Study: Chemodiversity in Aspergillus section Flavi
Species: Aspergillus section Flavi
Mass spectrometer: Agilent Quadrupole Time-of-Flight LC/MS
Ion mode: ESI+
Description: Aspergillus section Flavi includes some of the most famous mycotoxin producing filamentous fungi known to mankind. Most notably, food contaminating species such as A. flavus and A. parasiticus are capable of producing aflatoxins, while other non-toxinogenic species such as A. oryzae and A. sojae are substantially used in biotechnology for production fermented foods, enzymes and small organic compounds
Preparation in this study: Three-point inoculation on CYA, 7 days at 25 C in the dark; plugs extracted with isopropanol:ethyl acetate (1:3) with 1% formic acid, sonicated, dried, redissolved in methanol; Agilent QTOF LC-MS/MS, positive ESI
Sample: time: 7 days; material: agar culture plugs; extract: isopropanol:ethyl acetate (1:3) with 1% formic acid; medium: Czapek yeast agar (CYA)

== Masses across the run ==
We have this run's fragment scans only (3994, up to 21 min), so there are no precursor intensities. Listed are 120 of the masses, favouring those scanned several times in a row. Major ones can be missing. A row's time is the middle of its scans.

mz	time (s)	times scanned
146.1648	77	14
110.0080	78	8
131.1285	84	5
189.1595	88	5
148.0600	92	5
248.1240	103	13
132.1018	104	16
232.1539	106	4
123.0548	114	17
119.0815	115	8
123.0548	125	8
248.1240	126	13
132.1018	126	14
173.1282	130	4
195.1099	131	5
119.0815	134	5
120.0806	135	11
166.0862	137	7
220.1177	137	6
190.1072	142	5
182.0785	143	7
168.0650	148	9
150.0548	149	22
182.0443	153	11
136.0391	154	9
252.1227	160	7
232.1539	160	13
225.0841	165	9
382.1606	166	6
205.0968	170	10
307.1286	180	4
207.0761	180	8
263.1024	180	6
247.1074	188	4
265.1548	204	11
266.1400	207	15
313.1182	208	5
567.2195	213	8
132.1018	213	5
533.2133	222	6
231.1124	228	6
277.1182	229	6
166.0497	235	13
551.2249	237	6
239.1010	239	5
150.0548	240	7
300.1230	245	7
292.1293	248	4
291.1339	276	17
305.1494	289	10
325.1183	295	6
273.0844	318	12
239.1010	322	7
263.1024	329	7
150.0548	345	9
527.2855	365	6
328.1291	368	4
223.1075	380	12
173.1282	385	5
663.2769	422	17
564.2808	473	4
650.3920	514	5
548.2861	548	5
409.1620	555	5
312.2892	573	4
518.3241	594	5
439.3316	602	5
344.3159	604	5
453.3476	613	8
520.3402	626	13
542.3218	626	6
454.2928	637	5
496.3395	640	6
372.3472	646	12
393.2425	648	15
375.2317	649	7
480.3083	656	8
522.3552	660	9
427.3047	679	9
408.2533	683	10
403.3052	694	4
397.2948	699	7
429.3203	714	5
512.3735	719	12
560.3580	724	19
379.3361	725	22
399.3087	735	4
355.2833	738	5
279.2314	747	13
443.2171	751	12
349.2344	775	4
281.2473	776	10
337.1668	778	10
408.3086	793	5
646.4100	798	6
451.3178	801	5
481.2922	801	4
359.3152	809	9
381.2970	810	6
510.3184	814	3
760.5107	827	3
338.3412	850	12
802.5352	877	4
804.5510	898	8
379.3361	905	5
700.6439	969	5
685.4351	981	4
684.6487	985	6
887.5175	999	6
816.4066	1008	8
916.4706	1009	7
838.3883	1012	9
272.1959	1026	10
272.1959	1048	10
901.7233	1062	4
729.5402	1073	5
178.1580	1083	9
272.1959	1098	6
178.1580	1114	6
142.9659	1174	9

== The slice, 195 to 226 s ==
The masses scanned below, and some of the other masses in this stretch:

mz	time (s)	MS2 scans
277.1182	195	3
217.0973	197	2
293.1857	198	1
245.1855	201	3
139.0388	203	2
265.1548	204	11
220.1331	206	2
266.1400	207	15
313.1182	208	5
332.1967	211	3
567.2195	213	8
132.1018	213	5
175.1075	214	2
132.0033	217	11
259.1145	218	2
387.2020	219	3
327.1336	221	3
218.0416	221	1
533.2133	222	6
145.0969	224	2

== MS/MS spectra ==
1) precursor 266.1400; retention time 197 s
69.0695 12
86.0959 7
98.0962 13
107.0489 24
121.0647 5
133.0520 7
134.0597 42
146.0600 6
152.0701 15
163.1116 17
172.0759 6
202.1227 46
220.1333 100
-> The ion is C14H20NO4+. Confidence 1.00. Class: Organooxygen compounds.
Assigned peaks: 69.0695 = C5H9+; 86.0959 = C5H12N+; 98.0962 = C6H12N+; 107.0489 = C7H7O+; 121.0647 = C8H9O+; 134.0597 = C8H8NO+; 146.0600 = C9H8NO+; 152.0701 = C8H10NO2+; 163.1116 = C11H15O+; 172.0759 = C11H10NO+; 202.1227 = C13H16NO+ loss of CH2O2 + H2O; 220.1333 = C13H18NO2+ loss of CH2O2

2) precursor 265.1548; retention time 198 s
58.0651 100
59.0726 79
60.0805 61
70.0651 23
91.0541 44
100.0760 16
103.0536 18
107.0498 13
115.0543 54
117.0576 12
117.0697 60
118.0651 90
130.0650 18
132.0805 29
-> The ion is C14H21N2O3+. Confidence 0.95.
Ranked candidates for C14H21N2O3 [M]+: C[N+](C)(C)CC(=O)NC(Cc1ccccc1)C(=O)O (in silico): 22%; none of these: 78%
Assigned peaks: 58.0651 = C3H8N+; 60.0805 = C3H10N+; 70.0651 = C4H8N+; 91.0541 = C7H7+; 100.0760 = C5H10NO+; 103.0536 = C8H7+; 107.0498 = C7H7O+; 115.0543 = C9H7+; 117.0697 = C9H9+; 118.0651 = C8H8N+; 130.0650 = C9H8N+; 132.0805 = C9H10N+

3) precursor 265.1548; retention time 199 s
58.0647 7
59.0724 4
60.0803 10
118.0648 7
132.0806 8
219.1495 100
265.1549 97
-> Ion formula probably C14H21N2O3+. Confidence 0.89.
Ranked candidates for C14H21N2O3 [M]+: C[N+](C)(C)CC(=O)NC(Cc1ccccc1)C(=O)O (in silico): 22%; none of these: 78%
Assigned peaks: 58.0647 = C3H8N+; 60.0803 = C3H10N+; 118.0648 = C8H8N+; 132.0806 = C9H10N+; 219.1495 = C13H19N2O+ loss of CH2O2; 265.1549 = C14H21N2O3+ (precursor)

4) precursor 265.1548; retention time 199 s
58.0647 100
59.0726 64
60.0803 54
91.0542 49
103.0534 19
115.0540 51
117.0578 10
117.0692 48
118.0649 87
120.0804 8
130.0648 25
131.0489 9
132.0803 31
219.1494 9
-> The ion is C14H21N2O3+. Confidence 0.95.
Ranked candidates for C14H21N2O3 [M]+: C[N+](C)(C)CC(=O)NC(Cc1ccccc1)C(=O)O (in silico): 22%; none of these: 78%
Assigned peaks: 58.0647 = C3H8N+; 60.0803 = C3H10N+; 91.0542 = C7H7+; 103.0534 = C8H7+; 115.0540 = C9H7+; 117.0692 = C9H9+; 118.0649 = C8H8N+; 120.0804 = C8H10N+; 130.0648 = C9H8N+; 131.0489 = C9H7O+; 132.0803 = C9H10N+; 219.1494 = C13H19N2O+ loss of CH2O2

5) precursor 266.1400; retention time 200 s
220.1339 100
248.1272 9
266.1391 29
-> The ion is C14H20NO4+. Confidence 1.00. Class: Organooxygen compounds.
Assigned peaks: 220.1339 = C13H18NO2+ loss of CH2O2; 248.1272 = C14H18NO3+ loss of H2O; 266.1391 = C14H20NO4+ (precursor)

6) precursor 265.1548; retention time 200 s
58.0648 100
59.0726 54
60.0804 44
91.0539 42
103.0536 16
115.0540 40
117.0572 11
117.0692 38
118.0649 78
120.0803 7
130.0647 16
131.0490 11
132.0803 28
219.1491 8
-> The ion is C14H21N2O3+. Confidence 0.95.
Ranked candidates for C14H21N2O3 [M]+: C[N+](C)(C)CC(=O)NC(Cc1ccccc1)C(=O)O (in silico): 22%; none of these: 78%
Assigned peaks: 58.0648 = C3H8N+; 60.0804 = C3H10N+; 91.0539 = C7H7+; 103.0536 = C8H7+; 115.0540 = C9H7+; 117.0692 = C9H9+; 118.0649 = C8H8N+; 120.0803 = C8H10N+; 130.0647 = C9H8N+; 131.0490 = C9H7O+; 132.0803 = C9H10N+; 219.1491 = C13H19N2O+ loss of CH2O2

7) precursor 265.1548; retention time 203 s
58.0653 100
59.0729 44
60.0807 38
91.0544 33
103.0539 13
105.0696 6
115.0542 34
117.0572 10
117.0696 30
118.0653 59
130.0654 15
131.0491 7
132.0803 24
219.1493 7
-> The ion is C14H21N2O3+. Confidence 0.95.
Ranked candidates for C14H21N2O3 [M]+: C[N+](C)(C)CC(=O)NC(Cc1ccccc1)C(=O)O (in silico): 22%; none of these: 78%
Assigned peaks: 58.0653 = C3H8N+; 60.0807 = C3H10N+; 91.0544 = C7H7+; 103.0539 = C8H7+; 105.0696 = C8H9+; 115.0542 = C9H7+; 117.0696 = C9H9+; 118.0653 = C8H8N+; 130.0654 = C9H8N+; 131.0491 = C9H7O+; 132.0803 = C9H10N+; 219.1493 = C13H19N2O+ loss of CH2O2

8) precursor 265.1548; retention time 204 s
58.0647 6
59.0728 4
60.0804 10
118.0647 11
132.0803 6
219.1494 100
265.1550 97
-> Ion formula probably C14H21N2O3+. Confidence 0.89. Class: Carboxylic acids and derivatives.
Ranked candidates for C14H21N2O3 [M]+: C[N+](C)(C)CC(=O)NC(Cc1ccccc1)C(=O)O (in silico): 22%; none of these: 78%
Assigned peaks: 58.0647 = C3H8N+; 60.0804 = C3H10N+; 118.0647 = C8H8N+; 132.0803 = C9H10N+; 219.1494 = C13H19N2O+ loss of CH2O2; 265.1550 = C14H21N2O3+ (precursor)

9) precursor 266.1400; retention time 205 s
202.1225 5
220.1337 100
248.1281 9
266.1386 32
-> The ion is C14H20NO4+. Confidence 1.00. Class: Organooxygen compounds.
Assigned peaks: 202.1225 = C13H16NO+ loss of CH2O2 + H2O; 220.1337 = C13H18NO2+ loss of CH2O2; 248.1281 = C14H18NO3+ loss of H2O; 266.1386 = C14H20NO4+ (precursor)

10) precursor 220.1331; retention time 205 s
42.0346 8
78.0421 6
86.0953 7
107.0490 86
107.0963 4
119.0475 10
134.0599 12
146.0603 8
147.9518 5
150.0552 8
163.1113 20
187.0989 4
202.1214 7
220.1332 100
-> The ion is C13H18NO2+. Confidence 0.98.
Assigned peaks: 42.0346 = C2H4N+; 86.0953 = C5H12N+; 107.0490 = C7H7O+; 134.0599 = C8H8NO+ loss of C5H10O; 146.0603 = C9H8NO+ loss of C4H10O; 150.0552 = C8H8NO2+ loss of C5H10; 163.1113 = C11H15O+ loss of C2H3NO; 202.1214 = C13H16NO+ loss of H2O; 220.1332 = C13H18NO2+ (precursor)

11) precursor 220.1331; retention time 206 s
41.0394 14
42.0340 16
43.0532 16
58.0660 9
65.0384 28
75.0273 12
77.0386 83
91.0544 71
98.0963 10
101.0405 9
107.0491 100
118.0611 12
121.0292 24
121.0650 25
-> Likely formula C13H17NO2 ([M+H]+, ion C13H18NO2+). Confidence 0.77.
Assigned peaks: 41.0394 = C3H5+; 42.0340 = C2H4N+; 43.0532 = C3H7+; 65.0384 = C5H5+; 77.0386 = C6H5+; 91.0544 = C7H7+; 98.0963 = C6H12N+; 107.0491 = C7H7O+; 121.0650 = C8H9O+ loss of C5H9NO

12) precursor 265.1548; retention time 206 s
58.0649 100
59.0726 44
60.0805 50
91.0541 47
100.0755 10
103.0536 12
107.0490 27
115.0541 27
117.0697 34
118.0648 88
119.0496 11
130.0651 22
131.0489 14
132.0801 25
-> The ion is C14H21N2O3+. Confidence 0.95.
Ranked candidates for C14H21N2O3 [M]+: C[N+](C)(C)CC(=O)NC(Cc1ccccc1)C(=O)O (in silico): 22%; none of these: 78%
Assigned peaks: 58.0649 = C3H8N+; 60.0805 = C3H10N+; 91.0541 = C7H7+; 100.0755 = C5H10NO+; 103.0536 = C8H7+; 107.0490 = C7H7O+; 115.0541 = C9H7+; 117.0697 = C9H9+; 118.0648 = C8H8N+; 119.0496 = C8H7O+; 130.0651 = C9H8N+; 131.0489 = C9H7O+; 132.0801 = C9H10N+

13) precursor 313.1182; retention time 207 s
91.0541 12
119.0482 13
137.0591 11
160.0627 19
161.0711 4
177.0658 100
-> Formula C17H16N2O4 ([M+H]+), rings plus double bonds: 11. No structure assigned.
Assigned peaks: 91.0541 = C7H7+; 119.0482 = C8H7O+; 137.0591 = C8H9O2+; 160.0627 = C9H8N2O+•; 161.0711 = C9H9N2O+; 177.0658 = C9H9N2O2+

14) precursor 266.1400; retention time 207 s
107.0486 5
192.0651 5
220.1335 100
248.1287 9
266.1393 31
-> The ion is C14H20NO4+. Confidence 1.00. Class: Organooxygen compounds.
Assigned peaks: 107.0486 = C7H7O+; 192.0651 = C10H10NO3+ loss of C4H10O; 220.1335 = C13H18NO2+ loss of CH2O2; 248.1287 = C14H18NO3+ loss of H2O; 266.1393 = C14H20NO4+ (precursor)

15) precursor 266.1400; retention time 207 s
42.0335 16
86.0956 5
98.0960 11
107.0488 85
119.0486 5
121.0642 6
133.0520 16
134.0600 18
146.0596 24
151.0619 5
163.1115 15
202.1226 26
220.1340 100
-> The ion is C14H20NO4+. Confidence 1.00. Class: Organooxygen compounds.
Assigned peaks: 42.0335 = C2H4N+; 86.0956 = C5H12N+; 98.0960 = C6H12N+; 107.0488 = C7H7O+; 119.0486 = C8H7O+; 121.0642 = C8H9O+; 133.0520 = C8H7NO+•; 134.0600 = C8H8NO+; 146.0596 = C9H8NO+; 163.1115 = C11H15O+; 202.1226 = C13H16NO+ loss of CH2O2 + H2O; 220.1340 = C13H18NO2+ loss of CH2O2

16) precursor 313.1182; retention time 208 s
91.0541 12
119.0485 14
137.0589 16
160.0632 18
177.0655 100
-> Ion C17H17N2O4+; neutral C17H16N2O4, RDBE 11; structure open.
Assigned peaks: 91.0541 = C7H7+; 119.0485 = C8H7O+; 137.0589 = C8H9O2+; 160.0632 = C9H8N2O+•; 177.0655 = C9H9N2O2+

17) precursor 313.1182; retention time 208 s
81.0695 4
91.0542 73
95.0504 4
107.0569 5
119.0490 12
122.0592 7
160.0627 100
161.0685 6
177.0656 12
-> Ranked ion formulas (unconfirmed): C17H17N2O4+ 0.83. The first would be C17H16N2O4 as [M+H]+. Assuming C17H17N2O4+: assigned ions: 177.0656 C9H9N2O2+, 122.0592 C7H8NO+, 119.0490 C8H7O+, 91.0542 C7H7+, 81.0695 C6H9+. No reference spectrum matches.

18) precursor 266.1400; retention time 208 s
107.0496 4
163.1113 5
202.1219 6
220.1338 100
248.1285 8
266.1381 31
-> The ion is C14H20NO4+. Confidence 1.00. Class: Organooxygen compounds.
Assigned peaks: 107.0496 = C7H7O+; 163.1113 = C11H15O+; 202.1219 = C13H16NO+ loss of CH2O2 + H2O; 220.1338 = C13H18NO2+ loss of CH2O2; 248.1285 = C14H18NO3+ loss of H2O; 266.1381 = C14H20NO4+ (precursor)

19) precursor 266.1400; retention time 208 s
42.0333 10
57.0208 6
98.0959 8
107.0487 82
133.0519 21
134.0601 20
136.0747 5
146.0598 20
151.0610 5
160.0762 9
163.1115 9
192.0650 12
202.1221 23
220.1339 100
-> The ion is C14H20NO4+. Confidence 1.00.
Assigned peaks: 42.0333 = C2H4N+; 98.0959 = C6H12N+; 107.0487 = C7H7O+; 133.0519 = C8H7NO+•; 134.0601 = C8H8NO+; 136.0747 = C8H10NO+; 146.0598 = C9H8NO+; 160.0762 = C10H10NO+; 163.1115 = C11H15O+; 192.0650 = C10H10NO3+ loss of C4H10O; 202.1221 = C13H16NO+ loss of CH2O2 + H2O; 220.1339 = C13H18NO2+ loss of CH2O2

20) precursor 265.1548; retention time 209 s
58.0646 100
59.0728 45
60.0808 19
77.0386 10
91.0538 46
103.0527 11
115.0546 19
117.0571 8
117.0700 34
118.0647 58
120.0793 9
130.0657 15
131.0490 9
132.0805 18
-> The ion is C14H21N2O3+. Confidence 0.95.
Ranked candidates for C14H21N2O3 [M]+: C[N+](C)(C)CC(=O)NC(Cc1ccccc1)C(=O)O (in silico): 22%; none of these: 78%
Assigned peaks: 58.0646 = C3H8N+; 60.0808 = C3H10N+; 77.0386 = C6H5+; 91.0538 = C7H7+; 115.0546 = C9H7+; 117.0700 = C9H9+; 118.0647 = C8H8N+; 130.0657 = C9H8N+; 131.0490 = C9H7O+; 132.0805 = C9H10N+

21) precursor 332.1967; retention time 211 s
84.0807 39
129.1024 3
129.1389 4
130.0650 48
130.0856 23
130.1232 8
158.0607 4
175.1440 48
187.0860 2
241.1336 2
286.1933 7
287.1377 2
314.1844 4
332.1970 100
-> Likely formula C18H25N3O3 ([M+H]+, ion C18H26N3O3+). Confidence 0.86.
Ranked candidates for C18H25N3O3 [M+H]+: CN(C)CCCCC(NC(=O)Cc1c[nH]c2ccccc12)C(=O)O (in silico): 20%; none of these: 80%
Assigned peaks: 84.0807 = C5H10N+; 129.1024 = C6H13N2O+; 129.1389 = C7H17N2+; 130.0650 = C9H8N+; 130.0856 = C6H12NO2+; 130.1232 = C7H16NO+; 175.1440 = C8H19N2O2+; 187.0860 = C11H11N2O+; 241.1336 = C15H17N2O+ loss of C3H9NO2; 287.1377 = C16H19N2O3+ loss of C2H7N; 314.1844 = C18H24N3O2+ loss of H2O; 332.1970 = C18H26N3O3+ (precursor)

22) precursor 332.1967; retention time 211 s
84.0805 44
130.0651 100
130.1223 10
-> Likely formula C18H25N3O3 ([M+H]+, ion C18H26N3O3+). Confidence 0.86.
Ranked candidates for C18H25N3O3 [M+H]+: CN(C)CCCCC(NC(=O)Cc1c[nH]c2ccccc12)C(=O)O (in silico): 20%; none of these: 80%
Assigned peaks: 84.0805 = C5H10N+; 130.0651 = C9H8N+; 130.1223 = C7H16NO+

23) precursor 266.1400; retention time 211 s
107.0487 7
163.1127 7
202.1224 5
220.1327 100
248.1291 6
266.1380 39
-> The ion is C14H20NO4+. Confidence 1.00. Class: Organooxygen compounds.
Assigned peaks: 107.0487 = C7H7O+; 202.1224 = C13H16NO+ loss of CH2O2 + H2O; 220.1327 = C13H18NO2+ loss of CH2O2; 266.1380 = C14H20NO4+ (precursor)

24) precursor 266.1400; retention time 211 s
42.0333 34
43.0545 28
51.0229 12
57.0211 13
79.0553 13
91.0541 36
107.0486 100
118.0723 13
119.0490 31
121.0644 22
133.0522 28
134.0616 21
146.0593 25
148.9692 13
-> The ion is C14H20NO4+. This scan alone may not settle the call. Confidence 0.95.
Assigned peaks: 42.0333 = C2H4N+; 43.0545 = C3H7+; 51.0229 = C4H3+; 91.0541 = C7H7+; 107.0486 = C7H7O+; 119.0490 = C8H7O+; 121.0644 = C8H9O+; 133.0522 = C8H7NO+•; 146.0593 = C9H8NO+

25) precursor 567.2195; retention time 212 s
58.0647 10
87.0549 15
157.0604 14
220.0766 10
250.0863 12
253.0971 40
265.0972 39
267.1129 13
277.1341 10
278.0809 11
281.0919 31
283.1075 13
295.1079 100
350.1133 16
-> Ion formula probably C27H31N6O8+. Confidence 0.69.
Assigned peaks: 58.0647 = C3H8N+; 87.0549 = C3H7N2O+; 157.0604 = C6H9N2O3+; 250.0863 = C16H12NO2+; 253.0971 = C15H13N2O2+; 265.0972 = C16H13N2O2+; 267.1129 = C16H15N2O2+; 277.1341 = C18H17N2O+; 278.0809 = C17H12NO3+; 281.0919 = C16H13N2O3+; 283.1075 = C16H15N2O3+; 295.1079 = C17H15N2O3+; 350.1133 = C19H16N3O4+

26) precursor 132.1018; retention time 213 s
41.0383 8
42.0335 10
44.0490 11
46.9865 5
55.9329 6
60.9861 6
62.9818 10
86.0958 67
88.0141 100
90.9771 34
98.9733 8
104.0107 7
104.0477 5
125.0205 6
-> Likely formula C6H13NO2 ([M+H]+, ion C6H14NO2+). Much of the strong signal is not assigned to this ion.

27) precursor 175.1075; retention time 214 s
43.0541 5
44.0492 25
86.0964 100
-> Likely formula C7H14N2O3 ([M+H]+, ion C7H15N2O3+). Confidence 1.00. Class: Carboxylic acids and derivatives.
Ranked candidates for C7H14N2O3 [M+H]+: CC(C)CC(NC(N)=O)C(=O)O: 26%; CC(C)CC(N)C(=O)NC(=O)O (in silico): 5%; none of these: 69%
Assigned peaks: 43.0541 = C3H7+; 44.0492 = C2H6N+; 86.0964 = C5H12N+ loss of C2H3NO3

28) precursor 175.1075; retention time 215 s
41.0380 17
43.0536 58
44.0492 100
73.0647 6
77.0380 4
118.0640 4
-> Likely formula C7H14N2O3 ([M+H]+, ion C7H15N2O3+). Confidence 0.99. Class: Carboxylic acids and derivatives.
Ranked candidates for C7H14N2O3 [M+H]+: CC(C)CC(NC(N)=O)C(=O)O: 12%; carbamoyl (2S)-2-amino-4-methylpentanoate, CC(C)CC(N)C(=O)OC(N)=O: 6%; none of these: 82%
Assigned peaks: 41.0380 = C3H5+; 43.0536 = C3H7+; 44.0492 = C2H6N+; 73.0647 = C4H9O+; 77.0380 = C6H5+

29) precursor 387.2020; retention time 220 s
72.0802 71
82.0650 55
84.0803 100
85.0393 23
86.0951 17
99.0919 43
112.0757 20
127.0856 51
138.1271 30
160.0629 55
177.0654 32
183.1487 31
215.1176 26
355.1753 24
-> Ion formula probably C20H27N4O4+. Confidence 0.70.
Assigned peaks: 72.0802 = C4H10N+; 82.0650 = C5H8N+; 84.0803 = C5H10N+; 85.0393 = C3H5N2O+; 99.0919 = C5H11N2+; 112.0757 = C6H10NO+; 127.0856 = C6H11N2O+; 138.1271 = C9H16N+; 160.0629 = C9H8N2O+•; 177.0654 = C9H9N2O2+; 183.1487 = C10H19N2O+; 215.1176 = C13H15N2O+; 355.1753 = C19H23N4O3+ loss of CH4O

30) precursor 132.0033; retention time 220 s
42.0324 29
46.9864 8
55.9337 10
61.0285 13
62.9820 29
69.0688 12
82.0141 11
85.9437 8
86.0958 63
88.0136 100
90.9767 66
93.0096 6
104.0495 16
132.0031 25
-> Likely salt cluster ion: C3H4NO2Na2+. This scan alone may not settle the call. Confidence 0.95.

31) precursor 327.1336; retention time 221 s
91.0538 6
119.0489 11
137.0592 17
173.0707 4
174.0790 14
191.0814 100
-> Ion formula probably C18H19N2O4+. Confidence 0.65.
Assigned peaks: 91.0538 = C7H7+; 119.0489 = C8H7O+; 137.0592 = C8H9O2+; 173.0707 = C10H9N2O+; 174.0790 = C10H10N2O+•; 191.0814 = C10H11N2O2+

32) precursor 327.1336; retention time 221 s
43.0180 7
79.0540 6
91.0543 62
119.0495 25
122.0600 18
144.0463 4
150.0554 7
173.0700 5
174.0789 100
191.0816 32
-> Ion formula probably C18H19N2O4+. Confidence 0.60.
Assigned peaks: 43.0180 = C2H3O+; 79.0540 = C6H7+; 91.0543 = C7H7+; 119.0495 = C8H7O+; 122.0600 = C7H8NO+; 150.0554 = C8H8NO2+; 173.0700 = C10H9N2O+; 174.0789 = C10H10N2O+•; 191.0816 = C10H11N2O2+

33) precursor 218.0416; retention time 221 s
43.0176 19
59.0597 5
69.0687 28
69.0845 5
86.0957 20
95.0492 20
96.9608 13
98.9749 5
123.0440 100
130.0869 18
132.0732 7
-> Fragments with one fitting formula: 123.0440 C7H7O2+, 95.0492 C6H7O+, 43.0176 C2H3O+. No formula scored well. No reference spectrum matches.

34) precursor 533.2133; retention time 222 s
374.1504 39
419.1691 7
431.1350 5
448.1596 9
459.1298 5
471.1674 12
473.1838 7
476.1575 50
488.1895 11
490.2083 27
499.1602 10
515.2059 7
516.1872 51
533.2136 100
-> C20H35ClN8O5P+ fits the precursor's mass; [M+H]+ of C20H34ClN8O5P. Structure not assigned.
Assigned peaks: 431.1350 = C16H25ClN6O4P+; 448.1596 = C16H28ClN7O4P+ loss of C4H7NO; 459.1298 = C17H25ClN6O5P+ loss of C3H10N2; 471.1674 = C19H29ClN6O4P+ loss of CH6N2O; 473.1838 = C19H31ClN6O4P+ loss of CH4N2O; 476.1575 = C17H28ClN7O5P+ loss of C3H7N; 488.1895 = C19H32ClN7O4P+ loss of CH3NO; 490.2083 = C19H34ClN7O4P+ loss of HNCO; 515.2059 = C20H33ClN8O4P+ loss of H2O; 516.1872 = C20H32ClN7O5P+ loss of NH3; 533.2136 = C20H35ClN8O5P+ (precursor)

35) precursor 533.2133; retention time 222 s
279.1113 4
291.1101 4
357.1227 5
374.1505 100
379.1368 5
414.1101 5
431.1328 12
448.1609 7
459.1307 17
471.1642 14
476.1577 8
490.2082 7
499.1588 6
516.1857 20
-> Neutral losses: NH3 to 516.1857. No formula scored well. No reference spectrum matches.

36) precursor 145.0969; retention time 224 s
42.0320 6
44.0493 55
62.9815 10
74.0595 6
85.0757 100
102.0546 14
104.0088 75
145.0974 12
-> Likely formula C6H12N2O2 ([M+H]+, ion C6H13N2O2+). Confidence 0.75.
Assigned peaks: 44.0493 = C2H6N+; 74.0595 = C3H8NO+ loss of C3H5NO; 85.0757 = C4H9N2+ loss of C2H4O2; 102.0546 = C4H8NO2+ loss of C2H5N; 145.0974 = C6H13N2O2+ (precursor)

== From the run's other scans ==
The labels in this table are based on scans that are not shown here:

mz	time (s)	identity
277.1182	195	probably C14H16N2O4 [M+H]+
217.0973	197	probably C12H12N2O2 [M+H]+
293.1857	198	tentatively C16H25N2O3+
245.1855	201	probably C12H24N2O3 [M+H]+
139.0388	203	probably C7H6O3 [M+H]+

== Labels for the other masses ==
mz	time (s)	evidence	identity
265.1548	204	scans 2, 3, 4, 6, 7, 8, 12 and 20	C14H21N2O3+
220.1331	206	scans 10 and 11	probably C13H17NO2 [M+H]+
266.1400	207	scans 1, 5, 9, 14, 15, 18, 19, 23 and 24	C14H20NO4+
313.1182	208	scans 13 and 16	probably C17H16N2O4 [M+H]+
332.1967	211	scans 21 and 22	probably C18H25N3O3 [M+H]+
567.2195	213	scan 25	tentatively C27H31N6O8+
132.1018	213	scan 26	probably C6H13NO2 [M+H]+ (the spectrum may be mixed)
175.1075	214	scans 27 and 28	probably C7H14N2O3 [M+H]+
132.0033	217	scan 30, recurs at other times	probably a salt cluster ion (perhaps background, or a peak's tail)
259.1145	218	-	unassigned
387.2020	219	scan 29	tentatively C20H27N4O4+
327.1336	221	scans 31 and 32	tentatively C18H19N2O4+
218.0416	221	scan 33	unassigned
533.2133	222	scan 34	probably C20H34ClN8O5P [M+H]+
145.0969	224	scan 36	probably C6H12N2O2 [M+H]+